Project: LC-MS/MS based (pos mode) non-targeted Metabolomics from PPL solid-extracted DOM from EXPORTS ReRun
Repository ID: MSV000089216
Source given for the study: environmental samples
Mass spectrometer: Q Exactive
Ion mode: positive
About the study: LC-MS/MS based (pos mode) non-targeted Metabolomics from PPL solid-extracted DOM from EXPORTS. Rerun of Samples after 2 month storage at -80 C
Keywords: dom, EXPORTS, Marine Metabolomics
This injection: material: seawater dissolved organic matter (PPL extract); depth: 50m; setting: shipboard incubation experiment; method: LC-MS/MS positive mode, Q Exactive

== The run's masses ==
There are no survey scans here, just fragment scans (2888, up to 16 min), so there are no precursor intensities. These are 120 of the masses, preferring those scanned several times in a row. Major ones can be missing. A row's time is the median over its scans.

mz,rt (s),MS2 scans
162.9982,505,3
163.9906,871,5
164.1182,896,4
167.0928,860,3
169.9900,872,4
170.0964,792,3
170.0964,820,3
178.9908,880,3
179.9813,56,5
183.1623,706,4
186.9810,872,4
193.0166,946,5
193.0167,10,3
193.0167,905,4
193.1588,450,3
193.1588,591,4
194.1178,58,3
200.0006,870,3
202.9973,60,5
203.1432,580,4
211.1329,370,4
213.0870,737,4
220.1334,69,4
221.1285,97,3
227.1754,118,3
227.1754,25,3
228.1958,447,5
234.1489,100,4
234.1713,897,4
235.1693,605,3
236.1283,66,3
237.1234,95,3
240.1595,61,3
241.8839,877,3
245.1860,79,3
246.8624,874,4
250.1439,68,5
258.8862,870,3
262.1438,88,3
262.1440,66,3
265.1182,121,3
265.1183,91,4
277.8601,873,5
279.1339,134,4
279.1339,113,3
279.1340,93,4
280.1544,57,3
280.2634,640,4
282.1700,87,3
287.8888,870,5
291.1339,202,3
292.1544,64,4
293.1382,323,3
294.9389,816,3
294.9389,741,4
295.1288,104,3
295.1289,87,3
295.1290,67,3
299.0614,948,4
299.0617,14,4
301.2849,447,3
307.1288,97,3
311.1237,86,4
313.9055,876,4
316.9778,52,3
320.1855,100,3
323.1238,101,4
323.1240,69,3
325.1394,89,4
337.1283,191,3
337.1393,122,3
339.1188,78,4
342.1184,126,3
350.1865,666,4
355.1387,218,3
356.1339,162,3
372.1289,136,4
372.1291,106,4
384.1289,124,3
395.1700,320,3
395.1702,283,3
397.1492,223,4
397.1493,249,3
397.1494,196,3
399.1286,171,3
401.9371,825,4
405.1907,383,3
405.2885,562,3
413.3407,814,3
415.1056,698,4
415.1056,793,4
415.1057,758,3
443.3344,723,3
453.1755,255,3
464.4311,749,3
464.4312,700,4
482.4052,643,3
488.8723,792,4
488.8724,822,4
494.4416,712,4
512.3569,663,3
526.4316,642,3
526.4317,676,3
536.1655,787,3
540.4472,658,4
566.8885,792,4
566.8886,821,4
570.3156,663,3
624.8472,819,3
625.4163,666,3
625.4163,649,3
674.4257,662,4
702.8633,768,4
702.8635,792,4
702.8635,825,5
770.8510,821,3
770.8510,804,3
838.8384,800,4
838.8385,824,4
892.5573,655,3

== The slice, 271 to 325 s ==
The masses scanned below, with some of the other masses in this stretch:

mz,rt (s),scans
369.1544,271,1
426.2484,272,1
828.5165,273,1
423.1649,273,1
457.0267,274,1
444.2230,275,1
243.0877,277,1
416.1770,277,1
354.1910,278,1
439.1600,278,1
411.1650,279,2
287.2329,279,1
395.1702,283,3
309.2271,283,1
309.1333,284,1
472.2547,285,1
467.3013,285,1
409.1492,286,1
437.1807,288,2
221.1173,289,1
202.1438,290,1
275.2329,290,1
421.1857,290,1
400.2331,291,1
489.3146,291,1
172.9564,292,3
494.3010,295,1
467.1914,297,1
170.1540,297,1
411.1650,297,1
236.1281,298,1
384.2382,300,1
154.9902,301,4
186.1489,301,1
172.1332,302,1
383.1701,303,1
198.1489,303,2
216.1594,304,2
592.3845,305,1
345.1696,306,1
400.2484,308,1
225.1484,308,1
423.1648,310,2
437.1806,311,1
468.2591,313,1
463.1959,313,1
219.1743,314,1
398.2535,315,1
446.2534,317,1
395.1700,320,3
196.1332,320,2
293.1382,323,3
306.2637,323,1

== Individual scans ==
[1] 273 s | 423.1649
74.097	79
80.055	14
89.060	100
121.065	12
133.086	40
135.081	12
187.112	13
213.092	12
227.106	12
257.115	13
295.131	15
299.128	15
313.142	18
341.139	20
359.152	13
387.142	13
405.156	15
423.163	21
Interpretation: Ion C21H27O9+, likely [M+H]+ of C21H26O9; structure open. Estimated probability 0.94.
Peak assignments:
  89.060: C4H9O2+
  121.065: C8H9O+
  133.086: C6H13O3+
  135.081: C9H11O+
  187.112: C13H15O+
  213.092: C14H13O2+
  341.139: C20H21O5+
  405.156: C21H25O8+ (H2O lost)
  423.163: C21H27O9+ (precursor)

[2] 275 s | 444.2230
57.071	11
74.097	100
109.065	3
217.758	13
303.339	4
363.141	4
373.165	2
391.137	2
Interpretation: Fragments with one fitting formula: 74.097 C4H12N+, 57.071 C4H9+. Ranked ion formulas (unconfirmed): C21H34NO9+ 0.67. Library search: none.

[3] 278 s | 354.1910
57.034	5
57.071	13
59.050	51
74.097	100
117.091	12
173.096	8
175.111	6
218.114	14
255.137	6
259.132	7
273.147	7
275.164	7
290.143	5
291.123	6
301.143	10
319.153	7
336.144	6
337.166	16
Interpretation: Composition C18H28NO6+; not identified further. Estimated probability 0.97.
Peak assignments:
  57.034: C3H5O+
  57.071: C4H9+
  59.050: C3H7O+
  117.091: C6H13O2+
  173.096: C12H13O+ (C6H15NO5 lost)
  275.164: C17H23O3+ (CH5NO3 lost)
  291.123: C16H19O5+
  337.166: C18H25O6+ (NH3 lost)

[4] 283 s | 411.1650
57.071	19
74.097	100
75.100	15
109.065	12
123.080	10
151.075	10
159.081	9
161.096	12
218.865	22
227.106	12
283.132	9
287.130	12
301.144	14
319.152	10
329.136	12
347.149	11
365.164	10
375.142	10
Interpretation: Composition C20H27O9+; not identified further. This scan alone may not settle the call. Much of the strong signal is not assigned to this ion.

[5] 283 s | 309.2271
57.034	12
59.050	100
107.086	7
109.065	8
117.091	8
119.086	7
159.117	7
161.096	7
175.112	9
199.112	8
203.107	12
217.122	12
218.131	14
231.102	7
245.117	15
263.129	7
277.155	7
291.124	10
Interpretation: [M+H]+ of C15H32O6; a weak lead is PPG (5), CC(O)COC(C)COC(C)COC(C)COC(C)CO or something close to it. Estimated probability 0.64.
Peak assignments:
  57.034: C3H5O+
  59.050: C3H7O+
  107.086: C8H11+
  109.065: C7H9O+
  117.091: C6H13O2+ (C9H20O4 lost)
  119.086: C9H11+
  159.117: C12H15+
  161.096: C11H13O+
Candidates for C15H32O6 [M+H]+, with the chance of each:
  PPG (5), CC(O)COC(C)COC(C)COC(C)COC(C)CO: 43%
  CC(O)COC(C)COCC(C)OCC(C)OCC(C)O: 14%
  2-[2-(2-hydroxypropoxy)propoxy]-7-methyloctane-1,5,7-triol, CC(O)COC(C)COC(CO)CCC(O)CC(C)(C)O: 4%
  not listed: 39%

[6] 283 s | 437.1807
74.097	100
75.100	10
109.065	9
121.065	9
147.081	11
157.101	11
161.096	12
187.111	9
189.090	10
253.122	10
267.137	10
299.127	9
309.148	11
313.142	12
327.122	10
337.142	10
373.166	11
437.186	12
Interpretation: Best ion formula, uncertain: C22H29O9+. This scan alone may not settle the call.

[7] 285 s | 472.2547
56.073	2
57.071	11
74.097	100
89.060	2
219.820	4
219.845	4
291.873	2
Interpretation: Fragments with one fitting formula: 74.097 C4H12N+, 57.071 C4H9+. Ranked ion formulas (unconfirmed): C23H38NO9+ 0.54. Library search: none.

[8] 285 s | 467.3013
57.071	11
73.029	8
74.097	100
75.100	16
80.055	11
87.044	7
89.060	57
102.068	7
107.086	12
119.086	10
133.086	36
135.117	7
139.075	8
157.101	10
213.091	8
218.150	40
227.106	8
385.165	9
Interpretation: Fragments with one fitting formula: 157.101 C12H13+, 135.117 C10H15+, 119.086 C9H11+, 107.086 C8H11+, 89.060 C4H9O2+, 87.044 C4H7O2+, 74.097 C4H12N+, 73.029 C3H5O2+, 57.071 C4H9+. Commonly read as 89.060 (polyethylene glycol unit), though other structures fit. No formula scored well. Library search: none.

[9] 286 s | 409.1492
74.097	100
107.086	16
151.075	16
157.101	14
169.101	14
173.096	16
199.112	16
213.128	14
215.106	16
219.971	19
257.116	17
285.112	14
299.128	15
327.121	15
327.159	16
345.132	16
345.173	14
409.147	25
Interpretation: Ion C20H25O9+, likely [M+H]+ of C20H24O9; structure open. Estimated probability 0.92.
Peak assignments:
  107.086: C8H11+
  151.075: C9H11O2+
  157.101: C12H13+
  169.101: C13H13+
  199.112: C14H15O+
  213.128: C15H17O+ (C5H8O8 lost)
  299.128: C18H19O4+ (C2H6O5 lost)
  409.147: C20H25O9+ (precursor)
Candidates for C20H24O9 [M+H]+, with the chance of each:
  Eurycomanone, C=C1C(O)C2(O)OCC34C(CC5C(C)=CC(=O)C(O)C5(C)C23)OC(=O)C(O)C14O: 20%
  CC1=CC(=O)C(O)C2(C)C1CC1OC(=O)C(O)C3(O)C(C)C4(O)C(=O)OCC13C42: 11%
  CC1C(=O)OC2C(O)C34C5CC(C(C)(C)C)C36CC(=O)OC6OC4(C(=O)O5)C12O: 7%
  CC1C(=O)OC2CC34C5OC(=O)C3(OC3OC(=O)C(O)C34C(C(C)(C)C)C5O)C21: 4%
  not listed: 58%

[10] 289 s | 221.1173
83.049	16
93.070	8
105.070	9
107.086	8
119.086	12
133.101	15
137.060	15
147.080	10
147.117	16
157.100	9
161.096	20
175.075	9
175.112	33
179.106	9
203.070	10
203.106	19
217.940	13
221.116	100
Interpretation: Precursor loses H2O to 203.106, CH2O2 to 175.112, C2H4O2 to 161.096, C2H2O3 to 147.117. Fragments with one fitting formula: 133.101 C10H13+, 119.086 C9H11+, 107.086 C8H11+, 105.070 C8H9+, 93.070 C7H9+, 83.049 C5H7O+. No formula scored well. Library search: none.

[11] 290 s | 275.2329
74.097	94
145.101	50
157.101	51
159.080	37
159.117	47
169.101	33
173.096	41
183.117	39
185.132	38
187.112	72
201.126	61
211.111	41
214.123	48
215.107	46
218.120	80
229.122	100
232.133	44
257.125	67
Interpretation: Fragments with one fitting formula: 74.097 C4H12N+. No formula scored well. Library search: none.

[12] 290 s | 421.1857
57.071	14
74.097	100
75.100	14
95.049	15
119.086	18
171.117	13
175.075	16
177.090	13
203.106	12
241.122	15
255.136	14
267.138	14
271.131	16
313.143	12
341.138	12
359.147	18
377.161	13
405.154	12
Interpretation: Ion C22H29O8+, likely [M+H]+ of C22H28O8; structure open. Estimated probability 0.74.
Peak assignments:
  57.071: C4H9+
  95.049: C6H7O+
  119.086: C9H11+
  171.117: C13H15+
  175.075: C11H11O2+
  241.122: C16H17O2+ (C6H12O6 lost)
  267.138: C18H19O2+ (C4H10O6 lost)
  377.161: C20H25O7+ (C2H4O lost)
  405.154: C21H25O8+ (CH4 lost)
Candidates for C22H28O8 [M+H]+, with the chance of each:
  C=C(C)C(=O)OC1CC(C)C2(OC)CCC(C)(C=C3OC(=O)C(COC(C)=O)=C31)O2: 18%
  C=C1C(=O)OC2CC(C)C=CC(=O)C(C)(O)C(OC(C)=O)C(OC(=O)C(C)=CC)C12: 12%
  CC=C(C)C(=O)OC1CC(C)(O)C2CCC(C)(C=C3OC(=O)C(COC(C)=O)=C31)O2: 5%
  C=C1C(=O)OC2CC(C)C=CC(=O)C(C)(OC(C)=O)C(OC(=O)C(C)=CC)C(O)C12: 4%
  not listed: 61%

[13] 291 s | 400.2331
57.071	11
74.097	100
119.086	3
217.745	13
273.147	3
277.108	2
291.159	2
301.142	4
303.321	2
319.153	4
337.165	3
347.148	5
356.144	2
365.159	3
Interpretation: Best ion formula, uncertain: C20H34NO7+. This scan alone may not settle the call. Estimated probability 0.78.
Peak assignments:
  57.071: C4H9+

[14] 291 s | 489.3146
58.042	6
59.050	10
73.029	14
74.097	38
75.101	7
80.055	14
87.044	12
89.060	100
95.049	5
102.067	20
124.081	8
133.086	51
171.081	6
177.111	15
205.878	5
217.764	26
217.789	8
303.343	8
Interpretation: Ion C22H46N2NaO8+, likely [2M+Na]+ of C11H23NO4; structure open. This ion alone may not settle the call. Estimated probability 0.76.
Peak assignments:
  59.050: C3H7O+
  73.029: C3H5O2+
  74.097: C4H12N+
  87.044: C4H7O2+
  89.060: C4H9O2+
  95.049: C6H7O+
  133.086: C6H13O3+
  171.081: C12H11O+

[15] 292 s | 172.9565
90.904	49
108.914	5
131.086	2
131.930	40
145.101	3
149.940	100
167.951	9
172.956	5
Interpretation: Likely inorganic or metal-containing ion. Estimated probability 0.80.

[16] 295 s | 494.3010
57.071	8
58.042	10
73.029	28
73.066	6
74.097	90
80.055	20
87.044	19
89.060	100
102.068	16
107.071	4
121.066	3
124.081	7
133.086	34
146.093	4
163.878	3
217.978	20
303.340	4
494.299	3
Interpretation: Fragments with one fitting formula: 133.086 C6H13O3+, 89.060 C4H9O2+, 87.044 C4H7O2+, 74.097 C4H12N+, 73.066 C4H9O+, 73.029 C3H5O2+, 57.071 C4H9+. Commonly read as 133.086 (polyethylene glycol unit), 89.060 (polyethylene glycol unit), though other structures fit. No formula scored well. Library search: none.

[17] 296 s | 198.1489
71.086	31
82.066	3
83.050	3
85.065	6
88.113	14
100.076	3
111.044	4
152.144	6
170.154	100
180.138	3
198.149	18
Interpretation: Composition C11H20NO2+; not identified further. Estimated probability 1.00.
Peak assignments:
  71.086: C5H11+ (C6H9NO2 lost)
  85.065: C5H9O+ (C6H11NO lost)
  88.113: C5H14N+ (C6H6O2 lost)
  152.144: C10H18N+ (CH2O2 lost)
  170.154: C10H20NO+ (CO lost)
  198.149: C11H20NO2+ (precursor)

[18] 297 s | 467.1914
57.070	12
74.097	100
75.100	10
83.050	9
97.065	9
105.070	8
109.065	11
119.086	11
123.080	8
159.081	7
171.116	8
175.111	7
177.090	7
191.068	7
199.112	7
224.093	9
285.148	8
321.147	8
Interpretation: Fragments with one fitting formula: 119.086 C9H11+, 109.065 C7H9O+, 105.070 C8H9+, 97.065 C6H9O+, 83.050 C5H7O+, 74.097 C4H12N+, 57.070 C4H9+. No formula scored well. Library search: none.

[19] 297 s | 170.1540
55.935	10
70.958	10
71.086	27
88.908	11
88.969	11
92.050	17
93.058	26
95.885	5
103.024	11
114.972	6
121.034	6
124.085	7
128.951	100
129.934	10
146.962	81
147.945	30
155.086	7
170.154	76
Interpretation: Best ion formula, uncertain: C10H20NO+. Possibly formed in the source.

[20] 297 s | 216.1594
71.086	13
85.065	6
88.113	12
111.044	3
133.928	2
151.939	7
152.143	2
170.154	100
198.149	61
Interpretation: Ion C11H22NO3+, likely [M+H]+ of C11H21NO3; structure open. Estimated probability 0.99.
Peak assignments:
  71.086: C5H11+ (C6H11NO3 lost)
  85.065: C5H9O+ (C6H13NO2 lost)
  88.113: C5H14N+ (C6H8O3 lost)
  170.154: C10H20NO+ (CH2O2 lost)
  198.149: C11H20NO2+ (H2O lost)
Candidates for C11H21NO3 [M+H]+, with the chance of each:
  6-oxo-6-(pentylamino)hexanoic acid, CCCCCNC(=O)CCCCC(=O)O: 39%
  6-(3-methylbutylamino)-6-oxohexanoic acid, CC(C)CCNC(=O)CCCCC(=O)O: 19%
  6-(2-methylbutylamino)-6-oxohexanoic acid, CCC(C)CNC(=O)CCCCC(=O)O: 9%
  not listed: 33%

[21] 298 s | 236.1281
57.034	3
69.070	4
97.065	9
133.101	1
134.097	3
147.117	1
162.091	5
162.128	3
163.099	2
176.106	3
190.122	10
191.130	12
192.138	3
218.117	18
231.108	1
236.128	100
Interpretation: Composition C13H18NO3+; not identified further. Estimated probability 1.00.
Peak assignments:
  57.034: C3H5O+ (C10H13NO2 lost)
  69.070: C5H9+ (C8H9NO3 lost)
  97.065: C6H9O+ (C7H9NO2 lost)
  133.101: C10H13+ (C3H5NO3 lost)
  134.097: C9H12N+ (C4H6O3 lost)
  147.117: C11H15+ (C2H3NO3 lost)
  162.091: C10H12NO+ (C3H6O2 lost)
  162.128: C11H16N+ (C2H2O3 lost)
  163.099: C10H13NO+•
  191.130: C12H17NO+•
  192.138: C12H18NO+ (CO2 lost)
  236.128: C13H18NO3+ (precursor)

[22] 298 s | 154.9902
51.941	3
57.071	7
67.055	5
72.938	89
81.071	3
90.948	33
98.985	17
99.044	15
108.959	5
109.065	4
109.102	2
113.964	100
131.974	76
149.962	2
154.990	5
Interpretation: Likely inorganic or metal-containing ion. Estimated probability 0.80.

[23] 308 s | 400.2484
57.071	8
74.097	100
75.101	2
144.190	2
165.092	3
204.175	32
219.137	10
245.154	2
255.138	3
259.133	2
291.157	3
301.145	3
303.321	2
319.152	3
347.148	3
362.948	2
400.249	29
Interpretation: Ranked ion formulas (unconfirmed): C24H34NO4+ 0.87. Top candidate: [M+H]+ of C24H33NO4. Assuming C24H34NO4+: fragment formulas: 204.175 C14H22N+, 74.097 C4H12N+, 57.071 C4H9+. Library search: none.

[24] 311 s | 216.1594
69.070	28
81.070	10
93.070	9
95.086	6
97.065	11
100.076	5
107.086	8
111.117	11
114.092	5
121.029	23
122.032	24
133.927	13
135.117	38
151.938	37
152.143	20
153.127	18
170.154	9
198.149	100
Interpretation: Ion C11H22NO3+, likely [M+H]+ of C11H21NO3; structure open. Estimated probability 0.90.
Peak assignments:
  69.070: C5H9+ (C6H13NO3 lost)
  81.070: C6H9+ (C5H13NO3 lost)
  93.070: C7H9+
  95.086: C7H11+ (C4H11NO3 lost)
  97.065: C6H9O+ (C5H13NO2 lost)
  100.076: C5H10NO+ (C6H12O2 lost)
  107.086: C8H11+
  111.117: C8H15+ (C3H7NO3 lost)
  114.092: C6H12NO+ (C5H10O2 lost)
  135.117: C10H15+
  152.143: C10H18N+ (CH2O2 + H2O lost)
  153.127: C10H17O+ (CH5NO2 lost)
  170.154: C10H20NO+ (CH2O2 lost)
  198.149: C11H20NO2+ (H2O lost)
Candidates for C11H21NO3 [M+H]+, with the chance of each:
  11-amino-11-oxoundecanoic acid, NC(=O)CCCCCCCCCC(=O)O (in silico): 12%
  not listed: 88%

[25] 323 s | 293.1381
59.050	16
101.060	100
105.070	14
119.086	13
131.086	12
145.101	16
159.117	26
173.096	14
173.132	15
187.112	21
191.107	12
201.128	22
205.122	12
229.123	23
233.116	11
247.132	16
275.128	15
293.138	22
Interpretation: Composition C16H21O5+; not identified further. Estimated probability 0.99.
Peak assignments:
  59.050: C3H7O+
  101.060: C5H9O2+ (C11H12O3 lost)
  105.070: C8H9+ (C8H12O5 lost)
  119.086: C9H11+ (C7H10O5 lost)
  131.086: C10H11+ (C6H10O5 lost)
  145.101: C11H13+ (C5H8O5 lost)
  159.117: C12H15+ (C4H6O5 lost)
  173.096: C12H13O+ (C4H8O4 lost)
  173.132: C13H17+ (C3H4O5 lost)
  187.112: C13H15O+ (C3H6O4 lost)
  191.107: C12H15O2+ (C4H6O3 lost)
  201.128: C14H17O+ (C2H4O4 lost)
  205.122: C13H17O2+ (C3H4O3 lost)
  229.123: C15H17O2+ (CH2O2 + H2O lost)
  275.128: C16H19O4+ (H2O lost)
  293.138: C16H21O5+ (precursor)

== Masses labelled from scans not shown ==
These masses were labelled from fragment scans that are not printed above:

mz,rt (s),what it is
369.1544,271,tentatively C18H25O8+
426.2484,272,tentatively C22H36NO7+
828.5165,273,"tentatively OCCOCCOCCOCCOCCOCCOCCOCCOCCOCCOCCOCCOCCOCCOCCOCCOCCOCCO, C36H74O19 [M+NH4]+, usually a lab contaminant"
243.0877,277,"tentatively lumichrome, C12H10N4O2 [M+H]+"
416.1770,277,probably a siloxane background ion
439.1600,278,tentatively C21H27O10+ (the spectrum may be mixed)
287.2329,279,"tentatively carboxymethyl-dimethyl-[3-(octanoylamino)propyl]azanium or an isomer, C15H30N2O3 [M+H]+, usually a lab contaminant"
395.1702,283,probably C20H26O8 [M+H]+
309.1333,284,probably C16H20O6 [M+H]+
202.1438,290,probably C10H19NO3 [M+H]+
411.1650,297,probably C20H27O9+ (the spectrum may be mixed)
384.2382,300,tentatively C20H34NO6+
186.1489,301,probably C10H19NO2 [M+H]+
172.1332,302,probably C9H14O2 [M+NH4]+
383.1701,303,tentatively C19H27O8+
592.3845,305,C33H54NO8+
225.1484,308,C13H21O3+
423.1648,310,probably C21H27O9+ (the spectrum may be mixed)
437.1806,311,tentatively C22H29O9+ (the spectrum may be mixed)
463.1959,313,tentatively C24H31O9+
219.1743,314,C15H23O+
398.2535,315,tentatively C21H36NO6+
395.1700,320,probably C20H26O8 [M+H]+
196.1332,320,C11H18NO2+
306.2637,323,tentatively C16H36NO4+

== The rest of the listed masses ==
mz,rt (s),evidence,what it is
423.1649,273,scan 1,probably C21H26O9 [M+H]+
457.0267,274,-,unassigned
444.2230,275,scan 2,unassigned
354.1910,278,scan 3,C18H28NO6+
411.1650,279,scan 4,probably C20H27O9+ (the spectrum may be mixed)
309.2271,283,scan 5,"tentatively PPG (5) or an isomer, C15H32O6 [M+H]+, usually a lab contaminant"
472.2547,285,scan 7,unassigned
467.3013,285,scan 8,unassigned
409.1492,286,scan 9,probably C20H24O9 [M+H]+
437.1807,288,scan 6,tentatively C22H29O9+
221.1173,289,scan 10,unassigned
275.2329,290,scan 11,unassigned
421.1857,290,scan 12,probably C22H28O8 [M+H]+
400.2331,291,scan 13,tentatively C20H34NO7+
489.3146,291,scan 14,probably C11H23NO4 [2M+Na]+
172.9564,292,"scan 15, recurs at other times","probably an inorganic or metal-containing ion (perhaps background, or a peak's tail)"
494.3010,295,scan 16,unassigned
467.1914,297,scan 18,unassigned
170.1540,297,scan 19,tentatively C10H20NO+
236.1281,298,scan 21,C13H18NO3+
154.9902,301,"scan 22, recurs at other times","probably an inorganic or metal-containing ion (perhaps background, or a peak's tail)"
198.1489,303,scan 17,C11H20NO2+
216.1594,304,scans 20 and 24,probably C11H21NO3 [M+H]+
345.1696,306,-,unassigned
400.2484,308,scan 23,unassigned
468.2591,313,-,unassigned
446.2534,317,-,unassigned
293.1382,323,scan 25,C16H21O5+